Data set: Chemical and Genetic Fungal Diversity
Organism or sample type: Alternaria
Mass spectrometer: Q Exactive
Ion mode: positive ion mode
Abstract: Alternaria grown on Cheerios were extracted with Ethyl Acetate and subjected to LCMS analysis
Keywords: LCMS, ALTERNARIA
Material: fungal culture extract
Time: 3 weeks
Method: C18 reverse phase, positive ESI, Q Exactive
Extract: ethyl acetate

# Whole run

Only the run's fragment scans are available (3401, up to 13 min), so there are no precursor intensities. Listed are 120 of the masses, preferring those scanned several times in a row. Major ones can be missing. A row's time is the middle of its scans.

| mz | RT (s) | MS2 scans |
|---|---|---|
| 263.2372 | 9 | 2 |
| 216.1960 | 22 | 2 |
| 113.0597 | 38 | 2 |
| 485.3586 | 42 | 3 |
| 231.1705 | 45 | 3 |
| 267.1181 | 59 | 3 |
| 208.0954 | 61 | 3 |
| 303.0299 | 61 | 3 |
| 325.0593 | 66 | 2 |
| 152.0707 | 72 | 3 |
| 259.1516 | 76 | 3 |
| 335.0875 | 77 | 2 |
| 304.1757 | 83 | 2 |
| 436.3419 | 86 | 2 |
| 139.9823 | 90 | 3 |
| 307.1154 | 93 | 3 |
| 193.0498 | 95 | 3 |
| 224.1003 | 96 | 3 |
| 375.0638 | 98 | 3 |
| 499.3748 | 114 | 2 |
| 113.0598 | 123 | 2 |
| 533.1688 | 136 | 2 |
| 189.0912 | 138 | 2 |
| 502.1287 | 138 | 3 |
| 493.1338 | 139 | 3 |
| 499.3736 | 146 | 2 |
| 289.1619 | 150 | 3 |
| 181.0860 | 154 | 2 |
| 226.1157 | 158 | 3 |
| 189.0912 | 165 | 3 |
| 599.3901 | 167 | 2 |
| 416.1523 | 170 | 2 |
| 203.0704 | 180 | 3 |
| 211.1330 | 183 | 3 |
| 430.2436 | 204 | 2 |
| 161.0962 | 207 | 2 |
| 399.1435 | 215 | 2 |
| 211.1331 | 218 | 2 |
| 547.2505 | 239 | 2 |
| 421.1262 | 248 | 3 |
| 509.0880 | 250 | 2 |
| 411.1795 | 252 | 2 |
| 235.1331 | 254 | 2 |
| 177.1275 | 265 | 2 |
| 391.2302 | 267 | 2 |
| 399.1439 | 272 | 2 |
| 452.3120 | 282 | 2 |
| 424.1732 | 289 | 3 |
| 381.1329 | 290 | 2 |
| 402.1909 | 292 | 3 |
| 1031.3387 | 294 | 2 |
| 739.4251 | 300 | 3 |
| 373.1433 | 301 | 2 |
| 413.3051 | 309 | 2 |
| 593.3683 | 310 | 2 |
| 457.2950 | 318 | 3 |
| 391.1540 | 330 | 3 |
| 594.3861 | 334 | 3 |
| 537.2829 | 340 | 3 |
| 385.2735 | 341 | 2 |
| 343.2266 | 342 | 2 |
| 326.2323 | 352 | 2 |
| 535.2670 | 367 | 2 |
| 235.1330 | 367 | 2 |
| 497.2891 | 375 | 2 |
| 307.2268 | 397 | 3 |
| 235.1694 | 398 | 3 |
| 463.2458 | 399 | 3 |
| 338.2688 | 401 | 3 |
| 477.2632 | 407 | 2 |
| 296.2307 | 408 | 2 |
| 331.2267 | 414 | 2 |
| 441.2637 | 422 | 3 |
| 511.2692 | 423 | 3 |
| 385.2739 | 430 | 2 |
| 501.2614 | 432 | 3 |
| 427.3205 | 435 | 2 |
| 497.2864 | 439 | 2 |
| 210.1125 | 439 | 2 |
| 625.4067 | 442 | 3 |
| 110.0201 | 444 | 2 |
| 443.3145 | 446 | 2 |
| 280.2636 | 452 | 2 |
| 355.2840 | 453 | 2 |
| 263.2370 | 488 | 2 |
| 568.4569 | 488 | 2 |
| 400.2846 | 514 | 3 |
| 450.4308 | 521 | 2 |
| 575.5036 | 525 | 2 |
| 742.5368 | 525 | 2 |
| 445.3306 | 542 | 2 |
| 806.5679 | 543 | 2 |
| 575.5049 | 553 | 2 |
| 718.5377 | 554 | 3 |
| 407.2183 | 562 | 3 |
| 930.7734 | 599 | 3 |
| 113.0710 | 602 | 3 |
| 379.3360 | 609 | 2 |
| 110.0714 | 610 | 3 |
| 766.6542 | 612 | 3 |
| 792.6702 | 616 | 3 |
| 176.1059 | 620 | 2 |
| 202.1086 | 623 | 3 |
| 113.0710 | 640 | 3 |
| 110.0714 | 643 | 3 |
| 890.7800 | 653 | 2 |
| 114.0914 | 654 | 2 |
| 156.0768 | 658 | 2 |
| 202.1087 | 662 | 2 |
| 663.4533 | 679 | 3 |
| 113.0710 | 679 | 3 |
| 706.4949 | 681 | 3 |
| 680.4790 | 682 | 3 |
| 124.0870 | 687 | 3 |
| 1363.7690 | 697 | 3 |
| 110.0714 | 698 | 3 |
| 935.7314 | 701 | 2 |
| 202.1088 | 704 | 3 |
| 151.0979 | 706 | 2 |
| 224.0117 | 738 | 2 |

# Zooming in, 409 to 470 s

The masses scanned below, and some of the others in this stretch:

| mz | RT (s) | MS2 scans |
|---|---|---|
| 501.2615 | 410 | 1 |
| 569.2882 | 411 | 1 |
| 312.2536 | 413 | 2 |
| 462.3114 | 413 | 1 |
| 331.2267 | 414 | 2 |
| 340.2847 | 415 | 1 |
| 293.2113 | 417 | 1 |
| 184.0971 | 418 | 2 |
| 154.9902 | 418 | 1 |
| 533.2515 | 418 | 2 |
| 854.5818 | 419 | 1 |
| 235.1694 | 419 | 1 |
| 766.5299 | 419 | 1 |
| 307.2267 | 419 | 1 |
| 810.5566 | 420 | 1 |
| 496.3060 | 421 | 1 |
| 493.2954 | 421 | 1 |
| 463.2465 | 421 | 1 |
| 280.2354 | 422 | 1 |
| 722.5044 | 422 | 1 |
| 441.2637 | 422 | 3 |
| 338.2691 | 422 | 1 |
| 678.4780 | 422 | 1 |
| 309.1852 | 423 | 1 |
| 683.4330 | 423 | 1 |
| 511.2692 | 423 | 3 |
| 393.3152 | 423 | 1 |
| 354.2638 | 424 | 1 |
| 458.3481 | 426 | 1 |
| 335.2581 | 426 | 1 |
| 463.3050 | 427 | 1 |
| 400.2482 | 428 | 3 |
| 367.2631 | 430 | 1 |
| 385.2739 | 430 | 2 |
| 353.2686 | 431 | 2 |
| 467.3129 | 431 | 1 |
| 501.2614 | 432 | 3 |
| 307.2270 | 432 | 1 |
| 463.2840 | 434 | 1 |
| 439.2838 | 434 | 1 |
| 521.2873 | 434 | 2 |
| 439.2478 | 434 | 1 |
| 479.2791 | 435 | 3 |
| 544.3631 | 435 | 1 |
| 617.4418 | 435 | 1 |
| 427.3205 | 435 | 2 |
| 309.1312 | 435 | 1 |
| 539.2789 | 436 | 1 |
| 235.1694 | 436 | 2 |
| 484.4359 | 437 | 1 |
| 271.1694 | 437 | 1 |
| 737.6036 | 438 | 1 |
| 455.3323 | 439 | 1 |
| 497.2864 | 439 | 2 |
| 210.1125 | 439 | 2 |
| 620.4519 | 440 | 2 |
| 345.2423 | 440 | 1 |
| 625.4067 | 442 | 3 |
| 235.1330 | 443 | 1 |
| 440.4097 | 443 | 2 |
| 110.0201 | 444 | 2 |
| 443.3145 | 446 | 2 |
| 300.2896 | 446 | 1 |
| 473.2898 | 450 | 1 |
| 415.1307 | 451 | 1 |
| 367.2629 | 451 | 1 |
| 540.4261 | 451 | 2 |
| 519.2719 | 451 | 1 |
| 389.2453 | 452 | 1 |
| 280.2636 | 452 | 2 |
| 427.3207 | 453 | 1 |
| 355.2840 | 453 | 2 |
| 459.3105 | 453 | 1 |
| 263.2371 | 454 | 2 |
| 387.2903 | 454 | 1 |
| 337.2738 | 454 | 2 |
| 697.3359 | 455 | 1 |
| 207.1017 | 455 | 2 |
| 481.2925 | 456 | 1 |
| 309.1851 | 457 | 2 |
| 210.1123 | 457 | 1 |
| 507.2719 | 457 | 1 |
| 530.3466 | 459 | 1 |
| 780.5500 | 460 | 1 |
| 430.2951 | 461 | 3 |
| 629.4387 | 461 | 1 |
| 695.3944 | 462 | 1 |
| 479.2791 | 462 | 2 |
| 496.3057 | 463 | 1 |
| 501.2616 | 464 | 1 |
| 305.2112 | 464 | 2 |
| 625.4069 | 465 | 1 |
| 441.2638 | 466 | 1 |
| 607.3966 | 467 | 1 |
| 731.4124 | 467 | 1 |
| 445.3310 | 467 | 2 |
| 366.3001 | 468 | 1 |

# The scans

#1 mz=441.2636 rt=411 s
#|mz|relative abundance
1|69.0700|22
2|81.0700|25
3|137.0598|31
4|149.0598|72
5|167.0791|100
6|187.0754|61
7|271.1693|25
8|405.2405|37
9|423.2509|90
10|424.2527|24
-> Ion formula C27H37O5+; adduct and structure open. A better scan would help confirm this.
Peak assignments: 69.0700 C5H9+; 81.0700 C6H9+; 137.0598 C8H9O2+; 149.0598 C9H9O2+; 187.0754 C12H11O2+; 271.1693 C18H23O2+

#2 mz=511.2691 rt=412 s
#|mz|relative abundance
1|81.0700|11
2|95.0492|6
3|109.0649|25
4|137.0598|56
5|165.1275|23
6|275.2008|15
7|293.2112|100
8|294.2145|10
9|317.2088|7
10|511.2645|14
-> Ion formula probably C30H39O7+. Another ion of the same compound would help confirm this.
Peak assignments: 81.0700 C6H9+; 95.0492 C6H7O+; 109.0649 C7H9O+; 137.0598 C8H9O2+; 165.1275 C11H17O+; 275.2008 C18H27O2+; 293.2112 C18H29O3+; 511.2645 C30H39O7+ (precursor)

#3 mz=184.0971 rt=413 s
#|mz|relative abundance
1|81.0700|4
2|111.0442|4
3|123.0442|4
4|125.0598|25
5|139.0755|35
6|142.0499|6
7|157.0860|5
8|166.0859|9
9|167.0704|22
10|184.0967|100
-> Likely formula C9H13NO3 ([M+H]+, ion C9H14NO3+).
Chance of each structure for C9H13NO3 [M+H]+: 3-Aipta, CC(=O)C1=C(O)C(C(C)C)NC1=O 0.15; something else 0.85
Peak assignments: 81.0700 C6H9+; 111.0442 C6H7O2+ (loss of C3H7NO); 123.0442 C7H7O2+ (loss of C2H7NO); 125.0598 C7H9O2+ (loss of C2H5NO); 139.0755 C8H11O2+ (loss of CH3NO); 142.0499 C6H8NO3+ (loss of C3H6); 157.0860 C8H13O3+ (loss of HCN); 166.0859 C9H12NO2+ (loss of H2O); 167.0704 C9H11O3+ (loss of NH3); 184.0967 C9H14NO3+ (precursor)

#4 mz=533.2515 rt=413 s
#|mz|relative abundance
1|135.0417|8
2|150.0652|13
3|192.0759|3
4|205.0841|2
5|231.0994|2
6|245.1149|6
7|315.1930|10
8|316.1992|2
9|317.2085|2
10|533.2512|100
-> Ion formula probably C30H38NaO7+. Another ion of the same compound would help confirm this.
Peak assignments: 135.0417 C6H8NaO2+; 205.0841 C10H14NaO3+; 231.0994 C12H16NaO3+; 245.1149 C13H18NaO3+; 315.1930 C18H28NaO3+; 317.2085 C18H30NaO3+; 533.2512 C30H38NaO7+ (precursor)

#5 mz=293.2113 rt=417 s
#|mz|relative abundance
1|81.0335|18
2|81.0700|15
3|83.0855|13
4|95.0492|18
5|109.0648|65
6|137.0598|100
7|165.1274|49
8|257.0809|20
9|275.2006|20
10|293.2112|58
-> Ion formula C18H29O3+; adduct and structure open.
Peak assignments: 81.0335 C5H5O+; 81.0700 C6H9+; 83.0855 C6H11+; 95.0492 C6H7O+; 109.0648 C7H9O+; 137.0598 C8H9O2+; 165.1274 C11H17O+; 275.2006 C18H27O2+ (loss of H2O); 293.2112 C18H29O3+ (precursor)

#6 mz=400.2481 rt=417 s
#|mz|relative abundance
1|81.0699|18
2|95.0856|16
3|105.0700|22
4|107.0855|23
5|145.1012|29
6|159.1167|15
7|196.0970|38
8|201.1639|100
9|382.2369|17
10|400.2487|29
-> [M+H]+ of C24H33NO4. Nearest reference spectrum Altersetin, CC=CC=CC1C=CC2CC(C)CCC2C1(C)C(O)=C1C(=O)C(C(C)O)N=C1O; the fit is partial, so an isomer is as likely. Could also be CC=CC=CC1C=CC2CC(C)CCC2C1(C)C(=O)c1c(O)[nH]c(C(C)O)c1O. (Organoheterocyclic compounds / Pyrrolines).
Peak assignments: 81.0699 C6H9+; 95.0856 C7H11+; 105.0700 C8H9+; 107.0855 C8H11+; 145.1012 C11H13+; 159.1167 C12H15+; 196.0970 C10H14NO3+; 201.1639 C15H21+; 382.2369 C24H32NO3+ (loss of H2O); 400.2487 C24H34NO4+ (precursor)

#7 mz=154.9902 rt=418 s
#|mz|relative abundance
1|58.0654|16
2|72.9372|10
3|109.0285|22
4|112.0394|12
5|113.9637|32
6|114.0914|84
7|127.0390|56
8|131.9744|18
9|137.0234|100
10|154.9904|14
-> Probably not a sample metabolite as such: iron adduct ion, FeC4H7N2O+. A better scan would help confirm this.

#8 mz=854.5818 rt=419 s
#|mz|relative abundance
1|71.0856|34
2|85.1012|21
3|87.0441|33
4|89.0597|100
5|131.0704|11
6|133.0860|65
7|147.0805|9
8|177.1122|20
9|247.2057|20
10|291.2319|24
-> Tentatively CCCCCCCCCc1ccc(OCCOCCOCCOCCOCCOCCOCCOCCOCCOCCOCCOCCOCCOCCO)cc1 or a related isomer (C43H80O15, [M+NH4]+). Likely class: Phenol ethers.
Chance of each structure for C43H80O15 [M+NH4]+: CCCCCCCCCc1ccc(OCCOCCOCCOCCOCCOCCOCCOCCOCCOCCOCCOCCOCCOCCO)cc1 0.33; CCC(C)CCC(CC)c1ccc(OCCOCCOCCOCCOCCOCCOCCOCCOCCOCCOCCOCCOCCOCCO)cc1 0.06; CCCCCCC(C)(C)c1ccc(OCCOCCOCCOCCOCCOCCOCCOCCOCCOCCOCCOCCOCCOCCO)cc1 0.04; something else 0.57
Peak assignments: 71.0856 C5H11+; 85.1012 C6H13+; 87.0441 C4H7O2+; 89.0597 C4H9O2+; 131.0704 C6H11O3+; 133.0860 C6H13O3+; 147.0805 C10H11O+; 177.1122 C8H17O4+; 247.2057 C17H27O+; 291.2319 C19H31O2+

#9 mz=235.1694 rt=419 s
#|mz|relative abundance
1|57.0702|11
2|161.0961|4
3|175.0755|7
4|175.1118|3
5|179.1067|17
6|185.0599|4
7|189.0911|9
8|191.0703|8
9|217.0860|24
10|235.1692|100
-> Likely formula C15H22O2 ([M+H]+, ion C15H23O2+).

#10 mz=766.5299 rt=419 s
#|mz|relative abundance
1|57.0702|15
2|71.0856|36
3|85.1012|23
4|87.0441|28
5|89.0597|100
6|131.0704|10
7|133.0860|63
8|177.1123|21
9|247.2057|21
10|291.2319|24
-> Tentatively CCCCCCCCCc1ccc(OCCOCCOCCOCCOCCOCCOCCOCCOCCOCCOCCOCCO)cc1 or a related isomer (C39H72O13, [M+NH4]+).
Chance of each structure for C39H72O13 [M+NH4]+: CCCCCCCCCc1ccc(OCCOCCOCCOCCOCCOCCOCCOCCOCCOCCOCCOCCO)cc1 0.33; CCCCCCC(C)(C)c1ccc(OCCOCCOCCOCCOCCOCCOCCOCCOCCOCCOCCOCCO)cc1 0.04; something else 0.63
Peak assignments: 57.0702 C4H9+; 71.0856 C5H11+; 85.1012 C6H13+; 87.0441 C4H7O2+; 89.0597 C4H9O2+; 131.0704 C6H11O3+; 133.0860 C6H13O3+; 177.1123 C8H17O4+; 247.2057 C17H27O+; 291.2319 C19H31O2+

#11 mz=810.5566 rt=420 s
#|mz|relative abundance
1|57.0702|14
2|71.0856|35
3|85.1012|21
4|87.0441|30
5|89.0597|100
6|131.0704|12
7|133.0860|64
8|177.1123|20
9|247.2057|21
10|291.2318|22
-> Tentatively CCCCCCCCCc1ccc(OCCOCCOCCOCCOCCOCCOCCOCCOCCOCCOCCOCCOCCO)cc1 or a related isomer (C41H76O14, [M+NH4]+).
Chance of each structure for C41H76O14 [M+NH4]+: CCCCCCCCCc1ccc(OCCOCCOCCOCCOCCOCCOCCOCCOCCOCCOCCOCCOCCO)cc1 0.23; CCCCCCC(C)(C)c1ccc(OCCOCCOCCOCCOCCOCCOCCOCCOCCOCCOCCOCCOCCO)cc1 0.05; CCC(C)CCC(CC)c1ccc(OCCOCCOCCOCCOCCOCCOCCOCCOCCOCCOCCOCCOCCO)cc1 0.05; CCCCCC(C)(CC)c1ccc(OCCOCCOCCOCCOCCOCCOCCOCCOCCOCCOCCOCCOCCO)cc1 0.03; something else 0.64
Peak assignments: 57.0702 C4H9+; 71.0856 C5H11+; 85.1012 C6H13+; 87.0441 C4H7O2+; 89.0597 C4H9O2+; 131.0704 C6H11O3+; 133.0860 C6H13O3+; 177.1123 C8H17O4+; 247.2057 C17H27O+; 291.2318 C19H31O2+

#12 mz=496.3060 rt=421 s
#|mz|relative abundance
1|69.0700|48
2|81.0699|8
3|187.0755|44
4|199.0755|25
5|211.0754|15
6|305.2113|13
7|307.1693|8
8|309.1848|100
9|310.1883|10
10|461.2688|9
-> Likely formula C30H38O5 ([M+NH4]+, ion C30H42NO5+).
Peak assignments: 69.0700 C5H9+; 81.0699 C6H9+; 187.0755 C12H11O2+; 199.0755 C13H11O2+; 211.0754 C14H11O2+; 305.2113 C19H29O3+; 307.1693 C21H23O2+; 309.1848 C21H25O2+; 461.2688 C30H37O4+ (loss of H2O + NH3)

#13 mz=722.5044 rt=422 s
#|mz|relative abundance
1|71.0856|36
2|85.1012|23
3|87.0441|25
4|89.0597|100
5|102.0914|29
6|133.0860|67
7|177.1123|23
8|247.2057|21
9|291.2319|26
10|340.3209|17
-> Ion formula C37H72NO12+; adduct and structure open. Likely class: Phenol ethers.
Peak assignments: 71.0856 C5H11+; 85.1012 C6H13+; 87.0441 C4H7O2+; 89.0597 C4H9O2+; 133.0860 C6H13O3+; 177.1123 C8H17O4+; 247.2057 C17H27O+; 291.2319 C19H31O2+; 340.3209 C21H42NO2+

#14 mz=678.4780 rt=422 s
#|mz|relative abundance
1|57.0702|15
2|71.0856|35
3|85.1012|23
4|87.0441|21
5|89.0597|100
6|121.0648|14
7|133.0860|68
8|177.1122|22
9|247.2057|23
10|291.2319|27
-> Ion formula C35H68NO11+; adduct and structure open. Likely class: Phenol ethers.
Peak assignments: 57.0702 C4H9+; 71.0856 C5H11+; 85.1012 C6H13+; 87.0441 C4H7O2+; 89.0597 C4H9O2+; 121.0648 C8H9O+; 133.0860 C6H13O3+; 177.1122 C8H17O4+; 247.2057 C17H27O+; 291.2319 C19H31O2+

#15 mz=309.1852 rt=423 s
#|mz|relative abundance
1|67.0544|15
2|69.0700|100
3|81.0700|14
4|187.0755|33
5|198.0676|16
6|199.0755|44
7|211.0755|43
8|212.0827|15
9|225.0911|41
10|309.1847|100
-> Ion formula C21H25O2+; adduct and structure open.
Peak assignments: 67.0544 C5H7+; 69.0700 C5H9+; 81.0700 C6H9+; 187.0755 C12H11O2+; 198.0676 C13H10O2+•; 199.0755 C13H11O2+; 211.0755 C14H11O2+ (loss of C7H14); 212.0827 C14H12O2+•; 225.0911 C15H13O2+ (loss of C6H12); 309.1847 C21H25O2+ (precursor)

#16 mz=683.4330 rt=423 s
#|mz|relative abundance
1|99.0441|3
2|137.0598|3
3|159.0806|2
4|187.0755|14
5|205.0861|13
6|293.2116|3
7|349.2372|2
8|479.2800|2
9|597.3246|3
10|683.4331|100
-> Tentatively CC(C)CCCCCCc1ccc(OCCOCCOCCOCCOCCOCCOCCOCCOCCOCCO)cc1 or a related isomer (C35H64O11, [M+Na]+). Another ion of the same compound would help confirm this.
Peak assignments: 99.0441 C5H7O2+; 137.0598 C8H9O2+; 159.0806 C11H11O+; 187.0755 C12H11O2+; 205.0861 C12H13O3+; 293.2116 C18H29O3+; 349.2372 C21H33O4+; 597.3246 C29H50NaO11+ (loss of C6H14); 683.4331 C35H64NaO11+ (precursor)

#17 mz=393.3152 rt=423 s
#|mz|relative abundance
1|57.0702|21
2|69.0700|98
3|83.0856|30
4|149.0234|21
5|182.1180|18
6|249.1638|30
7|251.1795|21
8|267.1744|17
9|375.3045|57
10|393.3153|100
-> Ion formula C28H41O+; adduct and structure open. Likely class: Steroids and steroid derivatives.
Peak assignments: 57.0702 C4H9+; 69.0700 C5H9+; 83.0856 C6H11+; 249.1638 C19H21+; 251.1795 C19H23+; 267.1744 C19H23O+; 375.3045 C28H39+ (loss of H2O); 393.3153 C28H41O+ (precursor)

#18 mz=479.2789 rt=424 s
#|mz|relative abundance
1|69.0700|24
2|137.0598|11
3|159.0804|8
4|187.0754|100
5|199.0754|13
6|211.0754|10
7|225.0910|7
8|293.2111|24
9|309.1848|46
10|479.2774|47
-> Ion formula probably C30H39O5+.
Peak assignments: 69.0700 C5H9+; 137.0598 C8H9O2+; 159.0804 C11H11O+; 187.0754 C12H11O2+; 199.0754 C13H11O2+; 211.0754 C14H11O2+; 225.0910 C15H13O2+; 293.2111 C18H29O3+; 309.1848 C21H25O2+; 479.2774 C30H39O5+ (precursor)

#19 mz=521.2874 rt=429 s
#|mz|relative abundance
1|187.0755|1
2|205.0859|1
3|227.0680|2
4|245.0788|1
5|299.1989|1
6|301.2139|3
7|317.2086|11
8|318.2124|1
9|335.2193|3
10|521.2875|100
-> Likely formula C30H42O6 ([M+Na]+, ion C30H42NaO6+).
Peak assignments: 187.0755 C12H11O2+; 205.0859 C12H13O3+; 227.0680 C12H12NaO3+; 245.0788 C12H14NaO4+; 299.1989 C18H28NaO2+; 301.2139 C18H30NaO2+; 317.2086 C18H30NaO3+; 335.2193 C18H32NaO4+; 521.2875 C30H42NaO6+ (precursor)

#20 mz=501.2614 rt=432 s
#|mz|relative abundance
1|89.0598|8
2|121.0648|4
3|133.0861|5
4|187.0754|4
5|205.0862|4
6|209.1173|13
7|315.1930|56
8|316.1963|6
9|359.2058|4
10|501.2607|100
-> Fragments with one fitting formula: 133.0861 C6H13O3+, 121.0648 C8H9O+, 89.0598 C4H9O2+.

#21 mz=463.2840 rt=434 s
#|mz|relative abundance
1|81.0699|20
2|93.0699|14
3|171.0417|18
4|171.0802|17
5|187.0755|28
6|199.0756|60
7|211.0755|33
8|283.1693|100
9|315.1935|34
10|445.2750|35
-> Ion formula probably C30H39O4+.
Peak assignments: 81.0699 C6H9+; 93.0699 C7H9+; 171.0802 C12H11O+; 187.0755 C12H11O2+; 199.0756 C13H11O2+; 211.0755 C14H11O2+; 283.1693 C19H23O2+; 445.2750 C30H37O3+ (loss of H2O)

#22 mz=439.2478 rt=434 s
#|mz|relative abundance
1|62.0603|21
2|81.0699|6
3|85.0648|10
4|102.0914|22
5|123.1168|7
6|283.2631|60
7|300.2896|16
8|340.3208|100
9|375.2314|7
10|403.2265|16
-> Ion formula C27H35O5+; adduct and structure open. A better scan would help confirm this. Some main peaks are unassigned, so the spectrum may be mixed.

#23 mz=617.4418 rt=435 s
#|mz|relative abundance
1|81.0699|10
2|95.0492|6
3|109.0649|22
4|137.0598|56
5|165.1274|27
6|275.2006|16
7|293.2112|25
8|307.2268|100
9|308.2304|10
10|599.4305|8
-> Likely formula C37H60O7 ([M+H]+, ion C37H61O7+).
Peak assignments: 81.0699 C6H9+; 95.0492 C6H7O+; 109.0649 C7H9O+; 137.0598 C8H9O2+; 165.1274 C11H17O+; 275.2006 C18H27O2+; 293.2112 C18H29O3+; 307.2268 C19H31O3+; 599.4305 C37H59O6+ (loss of H2O)

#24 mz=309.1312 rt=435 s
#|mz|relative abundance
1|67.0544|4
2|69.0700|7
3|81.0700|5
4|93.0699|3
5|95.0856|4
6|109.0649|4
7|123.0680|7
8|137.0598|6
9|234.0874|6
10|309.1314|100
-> Ion formula probably C14H22NaO6+. A better scan would help confirm this.
Peak assignments: 67.0544 C5H7+; 69.0700 C5H9+; 81.0700 C6H9+; 93.0699 C7H9+; 95.0856 C7H11+; 109.0649 C7H9O+; 137.0598 C8H9O2+; 309.1314 C14H22NaO6+ (precursor)

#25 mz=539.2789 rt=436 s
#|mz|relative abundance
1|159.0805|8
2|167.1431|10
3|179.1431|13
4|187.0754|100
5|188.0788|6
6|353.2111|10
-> Ranked ion formulas (unconfirmed): C27H43N2O7S+, score 0.63. If C27H43N2O7S+: assigned ions: 187.0754 C12H11O2+, 179.1431 C12H19O+, 167.1431 C11H19O+, 159.0805 C11H11O+.

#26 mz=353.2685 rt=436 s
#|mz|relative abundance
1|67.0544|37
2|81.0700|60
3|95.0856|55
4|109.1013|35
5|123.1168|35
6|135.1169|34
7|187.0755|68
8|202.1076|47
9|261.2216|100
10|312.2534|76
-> A weak lead: MG 18:3, C21H36O4, [M+H]+.
Peak assignments: 67.0544 C5H7+; 81.0700 C6H9+; 95.0856 C7H11+; 109.1013 C8H13+; 123.1168 C9H15+; 135.1169 C10H15+; 261.2216 C18H29O+ (loss of C3H8O3)

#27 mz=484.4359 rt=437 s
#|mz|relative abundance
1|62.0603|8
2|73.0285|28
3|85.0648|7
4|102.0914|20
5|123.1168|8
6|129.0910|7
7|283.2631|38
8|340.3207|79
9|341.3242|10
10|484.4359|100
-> Ion formula probably C29H58NO4+.
Peak assignments: 62.0603 C2H8NO+; 73.0285 C3H5O2+; 85.0648 C5H9O+; 102.0914 C5H12NO+; 123.1168 C9H15+; 129.0910 C7H13O2+; 283.2631 C18H35O2+; 340.3207 C21H42NO2+; 484.4359 C29H58NO4+ (precursor)

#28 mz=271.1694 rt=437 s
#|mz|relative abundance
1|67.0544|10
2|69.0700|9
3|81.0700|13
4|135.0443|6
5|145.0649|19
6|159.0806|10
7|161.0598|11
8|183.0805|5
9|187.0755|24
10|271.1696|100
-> Ion formula C18H23O2+; adduct and structure open.
Peak assignments: 67.0544 C5H7+; 69.0700 C5H9+; 81.0700 C6H9+; 135.0443 C8H7O2+; 145.0649 C10H9O+; 159.0806 C11H11O+; 161.0598 C10H9O2+; 183.0805 C13H11O+ (loss of C5H12O); 187.0755 C12H11O2+ (loss of C6H12); 271.1696 C18H23O2+ (precursor)

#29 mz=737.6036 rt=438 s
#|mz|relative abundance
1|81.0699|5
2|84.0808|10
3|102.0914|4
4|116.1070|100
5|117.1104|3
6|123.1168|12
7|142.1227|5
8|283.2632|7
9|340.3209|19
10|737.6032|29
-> Ranked ion formulas (unconfirmed): C43H81N2O7+, score 0.83. If C43H81N2O7+: assigned ions: 340.3209 C21H42NO2+, 283.2632 C18H35O2+, 142.1227 C8H16NO+, 123.1168 C9H15+, 116.1070 C6H14NO+, 84.0808 C5H10N+, 81.0699 C6H9+.

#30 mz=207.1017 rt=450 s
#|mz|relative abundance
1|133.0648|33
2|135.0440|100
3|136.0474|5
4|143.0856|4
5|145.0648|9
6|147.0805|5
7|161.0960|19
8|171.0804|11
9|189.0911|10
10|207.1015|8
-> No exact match. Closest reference: 8-hydroxy-3-[(2S)-2-hydroxypropyl]-6-methoxyisochromen-1-one, COc1cc(O)c2c(=O)oc(CC(C)O)cc2c1 ([M+H]+ 251.0914), shifted by -43.9898 (-CO2). That gives C12H14O3 ([M+H]+). The formula is firmer than the structure.
Peak assignments: 133.0648 C9H9O+ (loss of C3H6O2); 135.0440 C8H7O2+ (loss of C4H8O); 143.0856 C11H11+ (loss of CH2O2 + H2O); 145.0648 C10H9O+ (loss of C2H6O2); 147.0805 C10H11O+ (loss of C2H4O2); 161.0960 C11H13O+ (loss of CH2O2); 171.0804 C12H11O+ (loss of 2 H2O); 189.0911 C12H13O2+ (loss of H2O); 207.1015 C12H15O3+ (precursor)

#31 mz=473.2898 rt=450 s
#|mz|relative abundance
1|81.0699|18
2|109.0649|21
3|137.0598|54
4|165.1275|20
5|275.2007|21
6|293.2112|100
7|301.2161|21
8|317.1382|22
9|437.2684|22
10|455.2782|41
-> Ion formula C28H41O6+; adduct and structure open.
Peak assignments: 81.0699 C6H9+; 109.0649 C7H9O+; 137.0598 C8H9O2+; 165.1275 C11H17O+; 275.2007 C18H27O2+; 293.2112 C18H29O3+; 301.2161 C20H29O2+; 317.1382 C18H21O5+; 437.2684 C28H37O4+ (loss of 2 H2O); 455.2782 C28H39O5+ (loss of H2O)

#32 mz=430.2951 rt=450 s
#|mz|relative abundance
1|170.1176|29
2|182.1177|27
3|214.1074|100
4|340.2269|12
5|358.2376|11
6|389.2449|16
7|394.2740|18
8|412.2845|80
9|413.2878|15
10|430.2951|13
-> Level 2: C26H39NO4 | [M+H]+ | CCC(C)c1c(O)c(C(=O)C2C3C(C)CC(C)CC3C=CC2C2(C)OC2C)c(O)n1C.
Peak assignments: 170.1176 C9H16NO2+ from *c1c(O)c(C(C)CC)n(C)c1O; 182.1177 C10H16NO2+; 214.1074 C10H16NO4+; 340.2269 C22H30NO2+ (loss of C4H10O2); 358.2376 C22H32NO3+ from *C1C=CC2CC(C)CC(C)C2C1C(=O)c1c(O)c(C(C)CC)n(C)c1O; 394.2740 C26H36NO2+ (loss of 2 H2O); 412.2845 C26H38NO3+ (loss of H2O); 430.2951 C26H40NO4+ (precursor)

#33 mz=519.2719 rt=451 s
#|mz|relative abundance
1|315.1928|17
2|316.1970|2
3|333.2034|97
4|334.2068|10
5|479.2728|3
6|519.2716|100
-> Ion formula C30H40NaO6+; adduct and structure open.
Peak assignments: 315.1928 C18H28NaO3+; 333.2034 C18H30NaO4+; 519.2716 C30H40NaO6+ (precursor)

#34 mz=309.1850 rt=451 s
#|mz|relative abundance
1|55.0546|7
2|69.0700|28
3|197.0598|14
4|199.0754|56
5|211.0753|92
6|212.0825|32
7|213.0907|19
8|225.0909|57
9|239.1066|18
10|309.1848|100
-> Ion formula C21H25O2+; adduct and structure open.
Peak assignments: 55.0546 C4H7+; 69.0700 C5H9+; 197.0598 C13H9O2+; 199.0754 C13H11O2+; 211.0753 C14H11O2+ (loss of C7H14); 212.0825 C14H12O2+•; 213.0907 C14H13O2+ (loss of C7H12); 225.0909 C15H13O2+ (loss of C6H12); 239.1066 C16H15O2+ (loss of C5H10); 309.1848 C21H25O2+ (precursor)

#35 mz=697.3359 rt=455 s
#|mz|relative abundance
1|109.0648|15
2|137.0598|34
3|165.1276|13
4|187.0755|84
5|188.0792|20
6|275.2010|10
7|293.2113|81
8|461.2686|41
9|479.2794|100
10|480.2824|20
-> Fragments with one fitting formula: 165.1276 C11H17O+, 137.0598 C8H9O2+, 109.0648 C7H9O+.

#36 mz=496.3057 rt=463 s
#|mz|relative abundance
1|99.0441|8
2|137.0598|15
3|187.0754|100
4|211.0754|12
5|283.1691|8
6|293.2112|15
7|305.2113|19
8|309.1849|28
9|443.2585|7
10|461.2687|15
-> Likely formula C30H38O5 ([M+NH4]+, ion C30H42NO5+).
Peak assignments: 99.0441 C5H7O2+; 137.0598 C8H9O2+; 187.0754 C12H11O2+; 211.0754 C14H11O2+; 283.1691 C19H23O2+; 293.2112 C18H29O3+; 305.2113 C19H29O3+; 309.1849 C21H25O2+; 443.2585 C30H35O3+ (loss of 2 H2O + NH3); 461.2687 C30H37O4+ (loss of H2O + NH3)

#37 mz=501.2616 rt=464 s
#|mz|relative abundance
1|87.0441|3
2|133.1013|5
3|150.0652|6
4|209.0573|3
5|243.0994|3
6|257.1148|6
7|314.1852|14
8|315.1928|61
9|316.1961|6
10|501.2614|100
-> Appears at about the same time as scan 36, and the two masses fit one molecule, C30H38O5, as [M+NH4]+ there and [M+Na]+ here. That would make the ion C30H38NaO5+.
Peak assignments: 87.0441 C4H7O2+; 133.1013 C10H13+; 209.0573 C12H10NaO2+; 243.0994 C13H16NaO3+; 257.1148 C14H18NaO3+; 314.1852 C18H27NaO3+•; 315.1928 C18H28NaO3+; 501.2614 C30H38NaO5+ (precursor)

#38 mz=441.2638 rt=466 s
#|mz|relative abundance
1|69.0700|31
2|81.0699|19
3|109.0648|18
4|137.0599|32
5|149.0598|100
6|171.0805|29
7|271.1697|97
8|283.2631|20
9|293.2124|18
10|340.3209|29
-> Ion formula probably C27H37O5+.
Peak assignments: 69.0700 C5H9+; 81.0699 C6H9+; 109.0648 C7H9O+; 137.0599 C8H9O2+; 149.0598 C9H9O2+; 171.0805 C12H11O+; 271.1697 C18H23O2+

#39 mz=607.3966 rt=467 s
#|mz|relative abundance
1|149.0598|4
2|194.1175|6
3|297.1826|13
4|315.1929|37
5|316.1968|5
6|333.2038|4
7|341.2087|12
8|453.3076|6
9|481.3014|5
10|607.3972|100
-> Ion formula C36H56NaO6+; adduct and structure open. Another ion of the same compound would help confirm this.
Peak assignments: 149.0598 C9H9O2+; 297.1826 C18H26NaO2+; 315.1929 C18H28NaO3+; 333.2038 C18H30NaO4+; 341.2087 C20H30NaO3+; 607.3972 C36H56NaO6+ (precursor)

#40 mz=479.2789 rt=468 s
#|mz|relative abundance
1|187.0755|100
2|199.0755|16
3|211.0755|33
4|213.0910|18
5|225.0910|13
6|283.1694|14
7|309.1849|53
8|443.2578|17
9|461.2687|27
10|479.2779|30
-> Ion formula probably C30H39O5+.
Peak assignments: 187.0755 C12H11O2+; 199.0755 C13H11O2+; 211.0755 C14H11O2+; 213.0910 C14H13O2+; 225.0910 C15H13O2+; 283.1694 C19H23O2+; 309.1849 C21H25O2+; 443.2578 C30H35O3+ (loss of 2 H2O); 461.2687 C30H37O4+ (loss of H2O); 479.2779 C30H39O5+ (precursor)

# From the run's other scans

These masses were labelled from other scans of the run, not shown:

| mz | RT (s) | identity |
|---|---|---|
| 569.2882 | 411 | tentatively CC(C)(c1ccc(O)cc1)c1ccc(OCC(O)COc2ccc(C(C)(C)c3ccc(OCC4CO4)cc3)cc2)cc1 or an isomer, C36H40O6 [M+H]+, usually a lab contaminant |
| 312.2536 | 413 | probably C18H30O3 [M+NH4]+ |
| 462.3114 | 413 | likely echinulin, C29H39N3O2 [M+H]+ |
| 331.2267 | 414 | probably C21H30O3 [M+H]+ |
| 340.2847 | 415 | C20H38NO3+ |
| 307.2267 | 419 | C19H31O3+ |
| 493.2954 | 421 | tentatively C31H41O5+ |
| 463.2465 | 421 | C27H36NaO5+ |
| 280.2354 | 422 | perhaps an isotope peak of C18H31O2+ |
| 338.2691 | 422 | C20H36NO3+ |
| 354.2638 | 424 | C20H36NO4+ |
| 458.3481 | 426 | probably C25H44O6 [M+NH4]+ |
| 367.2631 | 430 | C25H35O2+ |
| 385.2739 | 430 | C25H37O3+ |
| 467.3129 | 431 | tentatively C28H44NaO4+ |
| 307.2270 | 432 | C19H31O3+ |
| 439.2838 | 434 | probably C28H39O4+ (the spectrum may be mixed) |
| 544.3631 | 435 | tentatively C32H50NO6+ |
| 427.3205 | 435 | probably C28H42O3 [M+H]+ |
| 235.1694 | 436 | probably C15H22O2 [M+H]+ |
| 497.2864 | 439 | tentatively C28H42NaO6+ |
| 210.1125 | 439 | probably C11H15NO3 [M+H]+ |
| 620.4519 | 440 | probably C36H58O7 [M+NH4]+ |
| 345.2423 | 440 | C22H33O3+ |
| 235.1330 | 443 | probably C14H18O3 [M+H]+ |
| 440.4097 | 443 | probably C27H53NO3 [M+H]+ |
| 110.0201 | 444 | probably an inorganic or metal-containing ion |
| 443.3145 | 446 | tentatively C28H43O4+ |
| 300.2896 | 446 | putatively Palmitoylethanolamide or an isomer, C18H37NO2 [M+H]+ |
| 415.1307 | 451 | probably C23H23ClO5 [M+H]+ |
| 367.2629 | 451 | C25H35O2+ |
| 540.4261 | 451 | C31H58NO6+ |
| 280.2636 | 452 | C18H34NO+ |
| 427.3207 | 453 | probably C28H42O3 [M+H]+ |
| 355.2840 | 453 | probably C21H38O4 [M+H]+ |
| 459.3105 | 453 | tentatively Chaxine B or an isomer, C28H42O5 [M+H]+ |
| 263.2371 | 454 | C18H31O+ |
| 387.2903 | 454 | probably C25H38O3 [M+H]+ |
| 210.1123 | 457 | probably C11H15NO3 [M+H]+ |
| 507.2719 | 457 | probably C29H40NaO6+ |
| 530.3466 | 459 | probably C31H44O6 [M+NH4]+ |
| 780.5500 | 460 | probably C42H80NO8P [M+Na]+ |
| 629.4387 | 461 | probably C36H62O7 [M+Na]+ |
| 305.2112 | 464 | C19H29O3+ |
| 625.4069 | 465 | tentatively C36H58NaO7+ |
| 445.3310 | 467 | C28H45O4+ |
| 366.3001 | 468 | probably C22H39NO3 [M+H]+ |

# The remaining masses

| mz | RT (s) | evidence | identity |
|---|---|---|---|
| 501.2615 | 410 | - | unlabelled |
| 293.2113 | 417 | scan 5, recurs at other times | C18H29O3+ (perhaps background, or a peak's tail) |
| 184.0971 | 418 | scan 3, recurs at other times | probably C9H13NO3 [M+H]+ (perhaps background, or a peak's tail) |
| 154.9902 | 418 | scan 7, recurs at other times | probably an iron adduct ion (perhaps background, or a peak's tail) |
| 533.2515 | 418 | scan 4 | tentatively C30H38NaO7+ |
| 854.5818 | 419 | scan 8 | tentatively CCCCCCCCCc1ccc(OCCOCCOCCOCCOCCOCCOCCOCCOCCOCCOCCOCCOCCOCCO)cc1 or an isomer, C43H80O15 [M+NH4]+, usually a lab contaminant |
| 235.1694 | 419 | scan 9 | probably C15H22O2 [M+H]+ |
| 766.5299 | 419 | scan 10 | tentatively CCCCCCCCCc1ccc(OCCOCCOCCOCCOCCOCCOCCOCCOCCOCCOCCOCCO)cc1 or an isomer, C39H72O13 [M+NH4]+, usually a lab contaminant |
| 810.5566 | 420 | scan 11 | tentatively CCCCCCCCCc1ccc(OCCOCCOCCOCCOCCOCCOCCOCCOCCOCCOCCOCCOCCO)cc1 or an isomer, C41H76O14 [M+NH4]+, usually a lab contaminant |
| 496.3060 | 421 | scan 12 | probably C30H38O5 [M+NH4]+ |
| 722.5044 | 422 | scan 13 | C37H72NO12+ |
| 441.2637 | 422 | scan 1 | probably C27H37O5+ |
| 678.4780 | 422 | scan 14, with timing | probably [M+NH4]+ of the molecule that gives 683.4330 (C35H64O11), usually a lab contaminant |
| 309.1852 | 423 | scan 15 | C21H25O2+ |
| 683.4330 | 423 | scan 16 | tentatively CC(C)CCCCCCc1ccc(OCCOCCOCCOCCOCCOCCOCCOCCOCCOCCO)cc1 or an isomer, C35H64O11 [M+Na]+, usually a lab contaminant |
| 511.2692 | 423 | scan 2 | tentatively C30H39O7+ |
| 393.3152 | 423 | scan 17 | C28H41O+ |
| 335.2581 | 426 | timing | probably [M+H-H2O]+ of the molecule that gives 353.2686 (tentatively MG 18:3) |
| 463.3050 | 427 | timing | probably [M+Na]+ of the molecule that gives 458.3481 (C25H44O6) |
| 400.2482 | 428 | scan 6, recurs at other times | tentatively Altersetin or an isomer, C24H33NO4 [M+H]+ (perhaps background, or a peak's tail) |
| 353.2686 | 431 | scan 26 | tentatively MG 18:3, C21H36O4 [M+H]+ |
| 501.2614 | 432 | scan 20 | unlabelled |
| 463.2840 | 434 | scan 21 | tentatively C30H39O4+ |
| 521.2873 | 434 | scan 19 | probably C30H42O6 [M+Na]+ |
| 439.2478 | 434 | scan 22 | probably C27H35O5+ (the spectrum may be mixed) |
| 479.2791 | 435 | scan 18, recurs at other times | tentatively C30H39O5+ (perhaps background, or a peak's tail) |
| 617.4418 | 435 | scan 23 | probably C37H60O7 [M+H]+ |
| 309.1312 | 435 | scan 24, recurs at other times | tentatively C14H22NaO6+ (perhaps background, or a peak's tail) |
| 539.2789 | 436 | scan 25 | unlabelled |
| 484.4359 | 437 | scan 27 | tentatively C29H58NO4+ |
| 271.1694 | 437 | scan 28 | C18H23O2+ |
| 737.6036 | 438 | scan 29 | unlabelled |
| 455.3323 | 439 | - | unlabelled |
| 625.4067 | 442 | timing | probably [M+Na]+ of the molecule that gives 620.4519 (C36H58O7) |
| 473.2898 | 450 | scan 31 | C28H41O6+ |
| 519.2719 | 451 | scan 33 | C30H40NaO6+ |
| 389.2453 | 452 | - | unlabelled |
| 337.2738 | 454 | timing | probably [M+H-H2O]+ of the molecule that gives 355.2840 (C21H38O4) |
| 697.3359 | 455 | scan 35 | unlabelled |
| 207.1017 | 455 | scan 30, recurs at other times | probably C12H14O3 [M+H]+ (perhaps background, or a peak's tail) |
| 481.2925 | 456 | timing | probably [M+Na]+ of the molecule that gives 459.3105 (tentatively Chaxine B or an isomer) |
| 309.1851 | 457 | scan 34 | C21H25O2+ |
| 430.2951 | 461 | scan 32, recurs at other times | putatively CCC(C)c1c(O)c(C(=O)C2C3C(C)CC(C)CC3C=CC2C2(C)OC2C)c(O)n1C, C26H39NO4 [M+H]+ (perhaps background, or a peak's tail) |
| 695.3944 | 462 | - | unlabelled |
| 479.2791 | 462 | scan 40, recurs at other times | tentatively C30H39O5+ (perhaps background, or a peak's tail) |
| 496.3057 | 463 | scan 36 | probably C30H38O5 [M+NH4]+ |
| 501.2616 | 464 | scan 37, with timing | probably [M+Na]+ of the molecule that gives 496.3057 (C30H38O5) |
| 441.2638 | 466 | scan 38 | tentatively C27H37O5+ |
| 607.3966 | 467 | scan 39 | probably C36H56NaO6+ |
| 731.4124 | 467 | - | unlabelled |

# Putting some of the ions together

- At 423 s, 2 masses probably come from one molecule, tentatively CC(C)CCCCCCc1ccc(OCCOCCOCCOCCOCCOCCOCCOCCOCCOCCO)cc1 or an isomer (C35H64O11), usually a lab contaminant: 683.4330 [M+Na]+ and 678.4780 [M+NH4]+.
- At 426 s, 2 masses probably come from one molecule, C25H44O6: 458.3481 [M+NH4]+ and 463.3050 [M+Na]+.
- At 431 s, 2 masses probably come from one molecule, tentatively MG 18:3 (C21H36O4): 353.2686 [M+H]+ and 335.2581 [M+H-H2O]+.
- At 440 s, 2 masses probably come from one molecule, C36H58O7: 620.4519 [M+NH4]+ and 625.4067 [M+Na]+.
- At 453 s, 2 masses probably come from one molecule, C21H38O4: 355.2840 [M+H]+ and 337.2738 [M+H-H2O]+.
- At 453 s, 2 masses probably come from one molecule, tentatively Chaxine B or an isomer (C28H42O5): 459.3105 [M+H]+ and 481.2925 [M+Na]+.
- At 463 s, 2 masses probably come from one molecule, C30H38O5: 496.3057 [M+NH4]+ and 501.2616 [M+Na]+.